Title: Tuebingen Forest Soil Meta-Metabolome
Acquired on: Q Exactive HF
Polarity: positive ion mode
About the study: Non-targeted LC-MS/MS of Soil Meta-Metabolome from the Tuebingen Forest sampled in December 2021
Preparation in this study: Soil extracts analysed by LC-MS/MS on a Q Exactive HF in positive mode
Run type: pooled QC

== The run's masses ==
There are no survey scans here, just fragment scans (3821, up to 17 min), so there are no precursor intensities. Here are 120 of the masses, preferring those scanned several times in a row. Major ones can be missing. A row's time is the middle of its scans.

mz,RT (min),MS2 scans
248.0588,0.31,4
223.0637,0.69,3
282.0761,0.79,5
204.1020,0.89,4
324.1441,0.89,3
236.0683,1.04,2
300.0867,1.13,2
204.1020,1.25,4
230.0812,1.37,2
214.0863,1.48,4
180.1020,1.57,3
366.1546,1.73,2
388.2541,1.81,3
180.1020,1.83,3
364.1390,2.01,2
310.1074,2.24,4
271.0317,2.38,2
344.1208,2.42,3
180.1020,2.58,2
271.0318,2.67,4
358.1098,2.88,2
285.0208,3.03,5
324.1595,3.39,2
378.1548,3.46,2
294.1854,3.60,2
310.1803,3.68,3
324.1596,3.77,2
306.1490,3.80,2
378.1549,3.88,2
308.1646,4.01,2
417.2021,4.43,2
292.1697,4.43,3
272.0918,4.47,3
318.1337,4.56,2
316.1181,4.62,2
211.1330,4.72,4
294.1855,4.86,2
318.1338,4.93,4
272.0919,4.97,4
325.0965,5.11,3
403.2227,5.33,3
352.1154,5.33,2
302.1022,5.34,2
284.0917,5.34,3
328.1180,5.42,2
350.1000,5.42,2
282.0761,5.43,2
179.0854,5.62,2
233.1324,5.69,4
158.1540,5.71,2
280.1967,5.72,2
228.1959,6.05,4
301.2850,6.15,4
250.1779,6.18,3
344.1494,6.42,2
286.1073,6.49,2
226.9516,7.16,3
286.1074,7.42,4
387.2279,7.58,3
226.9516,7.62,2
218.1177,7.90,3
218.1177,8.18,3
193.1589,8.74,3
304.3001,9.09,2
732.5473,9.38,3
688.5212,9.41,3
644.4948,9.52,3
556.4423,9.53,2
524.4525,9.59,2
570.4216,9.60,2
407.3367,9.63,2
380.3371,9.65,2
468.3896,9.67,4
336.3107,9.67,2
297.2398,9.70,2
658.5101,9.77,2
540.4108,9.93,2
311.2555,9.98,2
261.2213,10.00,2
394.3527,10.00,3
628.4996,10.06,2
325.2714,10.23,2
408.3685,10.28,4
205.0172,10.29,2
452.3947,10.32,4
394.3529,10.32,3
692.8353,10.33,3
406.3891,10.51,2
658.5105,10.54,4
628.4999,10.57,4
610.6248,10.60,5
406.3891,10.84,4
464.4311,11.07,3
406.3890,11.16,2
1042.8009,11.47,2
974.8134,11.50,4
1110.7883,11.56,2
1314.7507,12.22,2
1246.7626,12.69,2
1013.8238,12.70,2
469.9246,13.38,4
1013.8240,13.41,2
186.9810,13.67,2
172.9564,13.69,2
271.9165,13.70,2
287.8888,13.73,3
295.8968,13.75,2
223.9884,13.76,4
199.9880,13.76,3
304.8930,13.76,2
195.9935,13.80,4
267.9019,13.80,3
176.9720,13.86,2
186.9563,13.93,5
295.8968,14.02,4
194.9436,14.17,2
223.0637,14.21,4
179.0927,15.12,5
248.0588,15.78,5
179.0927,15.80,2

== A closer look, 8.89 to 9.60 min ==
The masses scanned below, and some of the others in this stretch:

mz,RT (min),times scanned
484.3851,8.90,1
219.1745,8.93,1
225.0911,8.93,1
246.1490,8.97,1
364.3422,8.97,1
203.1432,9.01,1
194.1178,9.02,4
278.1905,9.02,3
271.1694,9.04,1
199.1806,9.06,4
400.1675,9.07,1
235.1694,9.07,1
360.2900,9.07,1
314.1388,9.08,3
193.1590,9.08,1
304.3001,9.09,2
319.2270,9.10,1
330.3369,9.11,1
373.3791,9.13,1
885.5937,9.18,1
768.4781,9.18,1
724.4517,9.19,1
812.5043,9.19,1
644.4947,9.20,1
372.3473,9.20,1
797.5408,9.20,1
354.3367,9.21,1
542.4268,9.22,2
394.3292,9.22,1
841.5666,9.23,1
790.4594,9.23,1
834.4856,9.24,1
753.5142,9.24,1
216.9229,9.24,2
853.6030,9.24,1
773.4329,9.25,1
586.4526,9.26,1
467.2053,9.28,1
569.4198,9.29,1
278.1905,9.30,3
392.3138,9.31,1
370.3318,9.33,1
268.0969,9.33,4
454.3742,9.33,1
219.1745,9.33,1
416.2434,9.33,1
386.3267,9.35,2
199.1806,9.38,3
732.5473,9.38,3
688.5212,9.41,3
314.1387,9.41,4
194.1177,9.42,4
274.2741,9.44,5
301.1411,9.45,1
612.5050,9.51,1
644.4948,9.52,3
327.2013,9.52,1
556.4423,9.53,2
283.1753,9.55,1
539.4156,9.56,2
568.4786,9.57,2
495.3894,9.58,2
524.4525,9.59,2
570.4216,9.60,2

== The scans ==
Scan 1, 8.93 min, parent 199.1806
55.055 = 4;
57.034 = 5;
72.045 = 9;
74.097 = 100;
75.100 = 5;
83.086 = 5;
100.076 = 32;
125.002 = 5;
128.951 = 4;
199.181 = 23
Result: Ion C11H23N2O+, likely [M+H]+ of C11H22N2O; structure open.
Peaks:
55.055 = C4H7+
57.034 = C3H5O+
72.045 = C3H6NO+
74.097 = C4H12N+
83.086 = C6H11+
100.076 = C5H10NO+
199.181 = C11H23N2O+ (precursor)
Possible structures for C11H22N2O [M+H]+ (probability):
3-cyclohexyl-1,1-diethylurea, CCN(CC)C(=O)NC1CCCCC1: 45%
something else: 55%

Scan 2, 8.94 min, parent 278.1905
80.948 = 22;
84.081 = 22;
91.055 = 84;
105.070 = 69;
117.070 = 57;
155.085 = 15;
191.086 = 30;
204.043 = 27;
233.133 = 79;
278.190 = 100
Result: The ion is C20H24N+. Likely class: Dibenzocycloheptenes.
Peaks:
84.081 = C5H10N+
91.055 = C7H7+
105.070 = C8H9+
117.070 = C9H9+
155.085 = C12H11+
191.086 = C15H11+
233.133 = C18H17+
278.190 = C20H24N+ (precursor)

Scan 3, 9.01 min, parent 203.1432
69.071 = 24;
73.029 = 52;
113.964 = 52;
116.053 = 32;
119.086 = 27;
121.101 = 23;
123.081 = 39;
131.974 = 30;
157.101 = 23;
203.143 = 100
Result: The ion is C14H19O+.
Peaks:
69.071 = C5H9+
119.086 = C9H11+
121.101 = C9H13+
123.081 = C8H11O+
157.101 = C12H13+
203.143 = C14H19O+ (precursor)

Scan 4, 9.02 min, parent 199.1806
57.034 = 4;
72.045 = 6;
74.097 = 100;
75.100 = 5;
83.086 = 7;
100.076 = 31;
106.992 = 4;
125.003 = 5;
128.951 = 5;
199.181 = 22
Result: Ion C11H23N2O+, likely [M+H]+ of C11H22N2O; structure open.
Peaks:
72.045 = C3H6NO+
74.097 = C4H12N+
83.086 = C6H11+
100.076 = C5H10NO+
199.181 = C11H23N2O+ (precursor)
Possible structures for C11H22N2O [M+H]+ (probability):
3-cyclohexyl-1,1-diethylurea, CCN(CC)C(=O)NC1CCCCC1: 20%
something else: 80%

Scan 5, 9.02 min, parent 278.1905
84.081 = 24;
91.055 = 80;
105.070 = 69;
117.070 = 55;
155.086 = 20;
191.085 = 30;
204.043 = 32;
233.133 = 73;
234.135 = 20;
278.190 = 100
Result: The ion is C20H24N+.
Peaks:
84.081 = C5H10N+
91.055 = C7H7+
105.070 = C8H9+
117.070 = C9H9+
155.086 = C12H11+
191.085 = C15H11+
233.133 = C18H17+
278.190 = C20H24N+ (precursor)

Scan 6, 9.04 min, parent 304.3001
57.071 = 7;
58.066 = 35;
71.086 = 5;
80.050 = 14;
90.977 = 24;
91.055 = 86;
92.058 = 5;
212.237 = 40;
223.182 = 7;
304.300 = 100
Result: [M]+ of C21H38N: Benzododecinium, CCCCCCCCCCCC[N+](C)(C)Cc1ccccc1, or an isomer much like it. Likely class: Benzene and substituted derivatives.
Peaks:
57.071 = C4H9+
58.066 = C3H8N+
71.086 = C5H11+
80.050 = C5H6N+
91.055 = C7H7+
212.237 = C14H30N+
304.300 = C21H38N+ (precursor)

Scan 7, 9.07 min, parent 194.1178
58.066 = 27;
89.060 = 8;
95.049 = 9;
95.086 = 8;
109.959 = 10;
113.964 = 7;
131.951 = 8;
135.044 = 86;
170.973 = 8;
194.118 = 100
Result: Ion C11H16NO2+, likely [M+H]+ of C11H15NO2; structure open.
Peaks:
58.066 = C3H8N+
95.049 = C6H7O+
95.086 = C7H11+
135.044 = C8H7O2+
194.118 = C11H16NO2+ (precursor)

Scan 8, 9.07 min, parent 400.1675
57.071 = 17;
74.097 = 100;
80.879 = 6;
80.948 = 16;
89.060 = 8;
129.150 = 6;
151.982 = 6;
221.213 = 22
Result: Ranked ion formulas (unconfirmed): C23H27ClNO3+ 0.14. Fragments with one fitting formula: 89.060 C4H9O2+, 74.097 C4H12N+.

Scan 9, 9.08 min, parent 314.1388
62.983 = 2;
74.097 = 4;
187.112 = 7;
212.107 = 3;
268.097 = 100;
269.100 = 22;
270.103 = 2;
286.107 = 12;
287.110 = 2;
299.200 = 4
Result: Coumarin 314, CCOC(=O)c1cc2cc3c4c(c2oc1=O)CCCN4CCC3; C18H19NO4, [M+H]+. No standard was run.
Peaks:
74.097 = C4H12N+
187.112 = C13H15O+
268.097 = C16H14NO3+
286.107 = C16H16NO4+
Possible structures for C18H19NO4 [M+H]+ (probability):
Coumarin 314, CCOC(=O)c1cc2cc3c4c(c2oc1=O)CCCN4CCC3: 91%
something else: 9%

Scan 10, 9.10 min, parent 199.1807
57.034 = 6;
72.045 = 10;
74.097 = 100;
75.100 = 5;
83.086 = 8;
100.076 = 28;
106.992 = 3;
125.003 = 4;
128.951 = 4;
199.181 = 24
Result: Ion C11H23N2O+, likely [M+H]+ of C11H22N2O; structure open.
Peaks:
57.034 = C3H5O+
72.045 = C3H6NO+
74.097 = C4H12N+
83.086 = C6H11+
100.076 = C5H10NO+
199.181 = C11H23N2O+ (precursor)
Possible structures for C11H22N2O [M+H]+ (probability):
3-cyclohexyl-1,1-diethylurea, CCN(CC)C(=O)NC1CCCCC1: 20%
something else: 80%

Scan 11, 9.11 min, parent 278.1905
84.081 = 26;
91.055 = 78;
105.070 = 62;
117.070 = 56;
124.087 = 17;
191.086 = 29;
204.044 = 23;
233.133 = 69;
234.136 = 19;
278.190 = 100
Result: The ion is C20H24N+.
Peaks:
84.081 = C5H10N+
91.055 = C7H7+
105.070 = C8H9+
117.070 = C9H9+
191.086 = C15H11+
233.133 = C18H17+
278.190 = C20H24N+ (precursor)

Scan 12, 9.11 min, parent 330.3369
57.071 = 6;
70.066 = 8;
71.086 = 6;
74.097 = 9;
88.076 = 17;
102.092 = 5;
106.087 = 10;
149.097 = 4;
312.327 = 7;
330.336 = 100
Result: The ion is C20H44NO2+.
Peaks:
57.071 = C4H9+
71.086 = C5H11+
312.327 = C20H42NO+
330.336 = C20H44NO2+ (precursor)

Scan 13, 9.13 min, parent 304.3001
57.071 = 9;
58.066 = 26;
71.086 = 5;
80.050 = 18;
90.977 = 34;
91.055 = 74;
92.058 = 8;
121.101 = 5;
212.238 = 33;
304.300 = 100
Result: [M]+ of C21H38N: Benzododecinium, CCCCCCCCCCCC[N+](C)(C)Cc1ccccc1, or an isomer much like it.
Peaks:
57.071 = C4H9+
58.066 = C3H8N+
71.086 = C5H11+
80.050 = C5H6N+
91.055 = C7H7+
121.101 = C9H13+
212.238 = C14H30N+
304.300 = C21H38N+ (precursor)

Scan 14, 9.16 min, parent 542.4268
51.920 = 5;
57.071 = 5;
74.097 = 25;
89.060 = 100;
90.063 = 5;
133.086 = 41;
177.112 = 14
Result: The ion is C27H60NO9+. Likely class: Organooxygen compounds.
Peaks:
57.071 = C4H9+
89.060 = C4H9O2+
133.086 = C6H13O3+
177.112 = C8H17O4+

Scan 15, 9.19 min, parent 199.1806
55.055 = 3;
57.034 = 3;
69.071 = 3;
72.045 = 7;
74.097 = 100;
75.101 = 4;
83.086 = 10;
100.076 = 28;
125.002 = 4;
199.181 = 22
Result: Ion C11H23N2O+, likely [M+H]+ of C11H22N2O; structure open.
Peaks:
72.045 = C3H6NO+
74.097 = C4H12N+
83.086 = C6H11+
100.076 = C5H10NO+
199.181 = C11H23N2O+ (precursor)
Possible structures for C11H22N2O [M+H]+ (probability):
3-cyclohexyl-1,1-diethylurea, CCN(CC)C(=O)NC1CCCCC1: 20%
something else: 80%

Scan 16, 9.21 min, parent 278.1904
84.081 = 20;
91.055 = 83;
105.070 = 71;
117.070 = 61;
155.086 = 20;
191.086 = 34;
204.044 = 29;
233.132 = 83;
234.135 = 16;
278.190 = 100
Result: The ion is C20H24N+. Likely class: Dibenzocycloheptenes.
Peaks:
84.081 = C5H10N+
91.055 = C7H7+
105.070 = C8H9+
117.070 = C9H9+
155.086 = C12H11+
191.086 = C15H11+
233.132 = C18H17+
278.190 = C20H24N+ (precursor)

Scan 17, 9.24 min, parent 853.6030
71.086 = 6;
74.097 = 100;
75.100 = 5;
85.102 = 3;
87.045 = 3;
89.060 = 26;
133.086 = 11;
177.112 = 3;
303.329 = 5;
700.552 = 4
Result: Tentative composition C48H85O12+. Another ion of the same compound would help confirm this. Some main peaks are unassigned, so the spectrum may be mixed.

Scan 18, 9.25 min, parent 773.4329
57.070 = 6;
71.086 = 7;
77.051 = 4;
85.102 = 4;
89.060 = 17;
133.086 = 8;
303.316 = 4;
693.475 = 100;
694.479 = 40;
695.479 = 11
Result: Fragments with one fitting formula: 89.060 C4H9O2+, 57.070 C4H9+.

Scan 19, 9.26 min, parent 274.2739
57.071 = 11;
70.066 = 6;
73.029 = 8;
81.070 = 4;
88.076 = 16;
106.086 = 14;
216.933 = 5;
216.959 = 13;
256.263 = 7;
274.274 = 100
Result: The ion is C16H36NO2+.
Peaks:
57.071 = C4H9+
73.029 = C3H5O2+
81.070 = C6H9+
256.263 = C16H34NO+
274.274 = C16H36NO2+ (precursor)

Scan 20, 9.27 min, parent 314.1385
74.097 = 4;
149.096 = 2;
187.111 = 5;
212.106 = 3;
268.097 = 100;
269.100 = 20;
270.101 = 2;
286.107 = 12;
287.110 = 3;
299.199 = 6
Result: Coumarin 314, CCOC(=O)c1cc2cc3c4c(c2oc1=O)CCCN4CCC3; C18H19NO4, [M+H]+. No standard was run.
Peaks:
74.097 = C4H12N+
187.111 = C13H15O+
268.097 = C16H14NO3+
286.107 = C16H16NO4+
Possible structures for C18H19NO4 [M+H]+ (probability):
Coumarin 314, CCOC(=O)c1cc2cc3c4c(c2oc1=O)CCCN4CCC3: 90%
something else: 10%

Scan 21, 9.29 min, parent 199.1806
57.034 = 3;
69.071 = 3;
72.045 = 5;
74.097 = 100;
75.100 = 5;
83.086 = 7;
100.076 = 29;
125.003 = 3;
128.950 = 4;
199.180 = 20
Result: Ion C11H23N2O+, likely [M+H]+ of C11H22N2O; structure open.
Peaks:
72.045 = C3H6NO+
74.097 = C4H12N+
83.086 = C6H11+
100.076 = C5H10NO+
199.180 = C11H23N2O+ (precursor)
Possible structures for C11H22N2O [M+H]+ (probability):
3-cyclohexyl-1,1-diethylurea, CCN(CC)C(=O)NC1CCCCC1: 20%
something else: 80%

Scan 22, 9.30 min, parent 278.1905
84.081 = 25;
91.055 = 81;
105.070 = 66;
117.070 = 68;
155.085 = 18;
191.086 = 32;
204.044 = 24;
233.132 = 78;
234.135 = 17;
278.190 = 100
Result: The ion is C20H24N+.
Peaks:
84.081 = C5H10N+
91.055 = C7H7+
105.070 = C8H9+
117.070 = C9H9+
155.085 = C12H11+
191.086 = C15H11+
233.132 = C18H17+
278.190 = C20H24N+ (precursor)

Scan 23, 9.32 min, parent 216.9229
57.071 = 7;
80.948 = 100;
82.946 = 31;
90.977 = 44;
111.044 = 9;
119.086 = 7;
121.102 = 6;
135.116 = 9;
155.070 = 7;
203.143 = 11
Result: Reads as salt cluster ion (C2O2ClF3Na3+).

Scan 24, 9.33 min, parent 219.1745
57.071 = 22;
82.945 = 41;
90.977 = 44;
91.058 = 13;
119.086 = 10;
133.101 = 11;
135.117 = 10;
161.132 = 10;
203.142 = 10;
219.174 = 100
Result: The ion is C15H23O+.
Peaks:
57.071 = C4H9+
119.086 = C9H11+
133.101 = C10H13+
135.117 = C10H15+
161.132 = C12H17+
219.174 = C15H23O+ (precursor)

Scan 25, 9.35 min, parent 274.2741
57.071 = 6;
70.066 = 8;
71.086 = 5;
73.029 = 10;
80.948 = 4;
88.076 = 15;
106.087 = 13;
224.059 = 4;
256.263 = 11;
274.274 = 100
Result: The ion is C16H36NO2+.
Peaks:
57.071 = C4H9+
71.086 = C5H11+
73.029 = C3H5O2+
256.263 = C16H34NO+
274.274 = C16H36NO2+ (precursor)

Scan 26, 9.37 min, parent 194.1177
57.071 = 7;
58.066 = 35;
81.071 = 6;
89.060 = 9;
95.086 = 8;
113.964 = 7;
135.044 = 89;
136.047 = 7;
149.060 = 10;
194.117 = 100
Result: The ion is C11H16NO2+.
Peaks:
57.071 = C4H9+
58.066 = C3H8N+
81.071 = C6H9+
95.086 = C7H11+
135.044 = C8H7O2+
149.060 = C9H9O2+
194.117 = C11H16NO2+ (precursor)
Possible structures (probability):
(3-carboxyphenyl)methyl-trimethylazanium, C[N+](C)(C)Cc1cccc(C(=O)O)c1 as [M]+: 22%
(4-carboxyphenyl)methyl-trimethylazanium, C[N+](C)(C)Cc1ccc(C(=O)O)cc1 as [M]+: 17%
1,3-Benzodioxolylbutanamine, CCC(N)Cc1ccc2c(c1)OCO2 as [M+H]+: 11%
C[N+](C)(C)CC(=O)c1ccc(O)cc1 as [M]+ (in silico): 3%
something else: 47%

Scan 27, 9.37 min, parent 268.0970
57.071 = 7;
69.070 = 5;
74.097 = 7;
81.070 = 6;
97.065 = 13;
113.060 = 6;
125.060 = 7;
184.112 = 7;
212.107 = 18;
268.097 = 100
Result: Tentative composition C16H14NO3+.
Peaks:
81.070 = C6H9+
97.065 = C6H9O+
113.060 = C6H9O2+
125.060 = C7H9O2+
184.112 = C13H14N+
212.107 = C14H14NO+
268.097 = C16H14NO3+ (precursor)

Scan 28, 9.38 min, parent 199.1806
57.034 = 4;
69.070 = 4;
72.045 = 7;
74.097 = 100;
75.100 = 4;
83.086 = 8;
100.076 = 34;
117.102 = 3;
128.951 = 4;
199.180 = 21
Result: Ion C11H23N2O+, likely [M+H]+ of C11H22N2O; structure open. Likely class: Organic carbonic acids and derivatives.
Peaks:
72.045 = C3H6NO+
74.097 = C4H12N+
83.086 = C6H11+
100.076 = C5H10NO+
199.180 = C11H23N2O+ (precursor)
Possible structures for C11H22N2O [M+H]+ (probability):
3-cyclohexyl-1,1-diethylurea, CCN(CC)C(=O)NC1CCCCC1: 20%
something else: 80%

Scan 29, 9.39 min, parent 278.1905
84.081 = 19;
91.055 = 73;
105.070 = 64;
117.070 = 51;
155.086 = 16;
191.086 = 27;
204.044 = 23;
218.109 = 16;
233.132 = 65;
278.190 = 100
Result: The ion is C20H24N+. Likely class: Dibenzocycloheptenes.
Peaks:
84.081 = C5H10N+
91.055 = C7H7+
105.070 = C8H9+
117.070 = C9H9+
155.086 = C12H11+
191.086 = C15H11+
218.109 = C17H14+•
233.132 = C18H17+
278.190 = C20H24N+ (precursor)

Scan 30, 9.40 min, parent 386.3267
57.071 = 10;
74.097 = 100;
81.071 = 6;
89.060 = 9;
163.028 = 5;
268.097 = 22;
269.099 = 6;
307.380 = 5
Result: The ion is C22H44NO4+.
Peaks:
57.071 = C4H9+
74.097 = C4H12N+
81.071 = C6H9+

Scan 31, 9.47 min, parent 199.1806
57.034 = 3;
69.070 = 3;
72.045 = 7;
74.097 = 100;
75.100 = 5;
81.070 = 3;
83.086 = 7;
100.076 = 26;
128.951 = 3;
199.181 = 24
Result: Ion C11H23N2O+, likely [M+H]+ of C11H22N2O; structure open. Likely class: Organic carbonic acids and derivatives.
Peaks:
72.045 = C3H6NO+
74.097 = C4H12N+
83.086 = C6H11+
100.076 = C5H10NO+
199.181 = C11H23N2O+ (precursor)
Possible structures for C11H22N2O [M+H]+ (probability):
3-cyclohexyl-1,1-diethylurea, CCN(CC)C(=O)NC1CCCCC1: 20%
something else: 80%

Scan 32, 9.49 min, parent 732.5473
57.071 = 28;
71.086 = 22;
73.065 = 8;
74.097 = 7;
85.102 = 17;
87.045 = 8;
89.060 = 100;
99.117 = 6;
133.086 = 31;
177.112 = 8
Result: Ion C36H78NO13+, likely [M+NH4]+ of C36H74O13; structure open.
Peaks:
57.071 = C4H9+
71.086 = C5H11+
73.065 = C4H9O+
85.102 = C6H13+
87.045 = C4H7O2+
89.060 = C4H9O2+
99.117 = C7H15+
133.086 = C6H13O3+
177.112 = C8H17O4+
Possible structures for C36H74O13 [M+NH4]+ (probability):
CCCCCCCCCCCCOCCOCCOCCOCCOCCOCCOCCOCCOCCOCCOCCOCCO: 46%
something else: 54%

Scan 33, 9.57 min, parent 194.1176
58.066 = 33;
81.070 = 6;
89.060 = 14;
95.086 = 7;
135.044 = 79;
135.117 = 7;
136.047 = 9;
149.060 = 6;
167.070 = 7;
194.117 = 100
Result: The ion is C11H16NO2+.
Peaks:
58.066 = C3H8N+
81.070 = C6H9+
95.086 = C7H11+
135.044 = C8H7O2+
135.117 = C10H15+
149.060 = C9H9O2+
194.117 = C11H16NO2+ (precursor)
Possible structures for C11H16NO2 [M]+ (probability):
(4-carboxyphenyl)methyl-trimethylazanium, C[N+](C)(C)Cc1ccc(C(=O)O)cc1: 15%
something else: 85%

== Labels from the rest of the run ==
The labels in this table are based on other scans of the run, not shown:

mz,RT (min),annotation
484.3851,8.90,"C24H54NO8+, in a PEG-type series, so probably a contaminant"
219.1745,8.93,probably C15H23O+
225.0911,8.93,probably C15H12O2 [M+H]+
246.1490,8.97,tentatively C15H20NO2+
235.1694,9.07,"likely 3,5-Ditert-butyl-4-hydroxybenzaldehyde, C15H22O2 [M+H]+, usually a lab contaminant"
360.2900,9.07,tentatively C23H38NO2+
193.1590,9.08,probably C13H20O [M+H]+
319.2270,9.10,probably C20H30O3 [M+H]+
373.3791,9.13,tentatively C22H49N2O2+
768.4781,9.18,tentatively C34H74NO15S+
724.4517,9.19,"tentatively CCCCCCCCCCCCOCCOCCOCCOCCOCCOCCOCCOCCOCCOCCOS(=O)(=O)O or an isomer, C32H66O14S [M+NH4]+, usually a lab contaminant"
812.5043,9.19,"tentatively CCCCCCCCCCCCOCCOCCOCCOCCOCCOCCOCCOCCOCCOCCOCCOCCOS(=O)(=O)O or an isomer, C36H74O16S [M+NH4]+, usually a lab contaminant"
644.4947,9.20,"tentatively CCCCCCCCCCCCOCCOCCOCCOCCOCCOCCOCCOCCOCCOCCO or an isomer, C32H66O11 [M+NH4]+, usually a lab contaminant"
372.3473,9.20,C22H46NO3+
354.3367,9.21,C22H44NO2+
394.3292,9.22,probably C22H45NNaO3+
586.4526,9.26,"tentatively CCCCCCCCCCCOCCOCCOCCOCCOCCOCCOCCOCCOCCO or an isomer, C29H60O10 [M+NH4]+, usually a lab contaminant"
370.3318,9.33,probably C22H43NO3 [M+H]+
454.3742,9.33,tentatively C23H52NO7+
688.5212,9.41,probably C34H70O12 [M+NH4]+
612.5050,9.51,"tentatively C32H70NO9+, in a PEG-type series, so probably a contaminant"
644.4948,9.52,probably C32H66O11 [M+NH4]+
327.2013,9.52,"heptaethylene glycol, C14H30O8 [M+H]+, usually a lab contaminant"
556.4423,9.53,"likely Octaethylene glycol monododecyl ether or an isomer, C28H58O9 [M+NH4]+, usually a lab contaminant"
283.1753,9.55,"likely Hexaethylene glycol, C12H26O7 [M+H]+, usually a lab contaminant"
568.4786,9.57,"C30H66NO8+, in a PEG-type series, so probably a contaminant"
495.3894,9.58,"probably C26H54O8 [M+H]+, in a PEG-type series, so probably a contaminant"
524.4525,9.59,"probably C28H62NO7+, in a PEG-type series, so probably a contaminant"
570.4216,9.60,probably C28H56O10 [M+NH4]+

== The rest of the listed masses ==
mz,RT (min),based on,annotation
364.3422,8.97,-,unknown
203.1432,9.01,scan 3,C14H19O+
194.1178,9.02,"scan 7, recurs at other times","probably C11H15NO2 [M+H]+ (perhaps background, or a peak's tail)"
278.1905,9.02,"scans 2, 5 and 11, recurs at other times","C20H24N+ (perhaps background, or a peak's tail)"
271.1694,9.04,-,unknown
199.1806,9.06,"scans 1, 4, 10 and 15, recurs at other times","probably C11H22N2O [M+H]+ (perhaps background, or a peak's tail)"
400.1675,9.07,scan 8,unknown
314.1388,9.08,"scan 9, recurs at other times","Coumarin 314, C18H19NO4 [M+H]+, usually a lab contaminant (perhaps background, or a peak's tail)"
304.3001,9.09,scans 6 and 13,"Benzododecinium or an isomer, C21H38N [M]+, usually a lab contaminant"
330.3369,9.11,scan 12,C20H44NO2+
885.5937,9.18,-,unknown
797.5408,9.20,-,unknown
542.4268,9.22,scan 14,C27H60NO9+
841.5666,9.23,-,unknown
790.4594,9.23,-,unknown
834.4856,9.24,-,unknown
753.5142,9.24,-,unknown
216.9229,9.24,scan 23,probably a salt cluster ion
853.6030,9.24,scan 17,tentatively C48H85O12+ (the spectrum may be mixed)
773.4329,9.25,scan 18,unknown
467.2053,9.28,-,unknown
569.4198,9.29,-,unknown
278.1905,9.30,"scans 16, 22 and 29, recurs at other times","C20H24N+ (perhaps background, or a peak's tail)"
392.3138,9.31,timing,probably [M+Na]+ of the molecule that gives 370.3318 (C22H43NO3)
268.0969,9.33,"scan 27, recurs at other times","tentatively C16H14NO3+ (perhaps background, or a peak's tail)"
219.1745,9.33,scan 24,C15H23O+
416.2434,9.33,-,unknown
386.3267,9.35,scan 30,C22H44NO4+
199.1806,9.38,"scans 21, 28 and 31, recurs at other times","probably C11H22N2O [M+H]+ (perhaps background, or a peak's tail)"
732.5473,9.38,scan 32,probably C36H74O13 [M+NH4]+
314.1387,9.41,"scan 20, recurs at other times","Coumarin 314, C18H19NO4 [M+H]+, usually a lab contaminant (perhaps background, or a peak's tail)"
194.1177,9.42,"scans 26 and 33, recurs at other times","C11H16NO2+ (perhaps background, or a peak's tail)"
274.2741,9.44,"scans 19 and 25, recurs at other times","C16H36NO2+ (perhaps background, or a peak's tail)"
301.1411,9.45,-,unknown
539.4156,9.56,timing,"probably [M+H]+ of the molecule that gives 556.4423 (likely Octaethylene glycol monododecyl ether or an isomer), usually a lab contaminant"

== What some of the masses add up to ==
- At 9.33 min, 2 masses probably come from one molecule, C22H43NO3: 370.3318 [M+H]+ and 392.3138 [M+Na]+.
- At 9.53 min, 2 masses probably come from one molecule, likely Octaethylene glycol monododecyl ether or an isomer (C28H58O9), usually a lab contaminant: 556.4423 [M+NH4]+ and 539.4156 [M+H]+.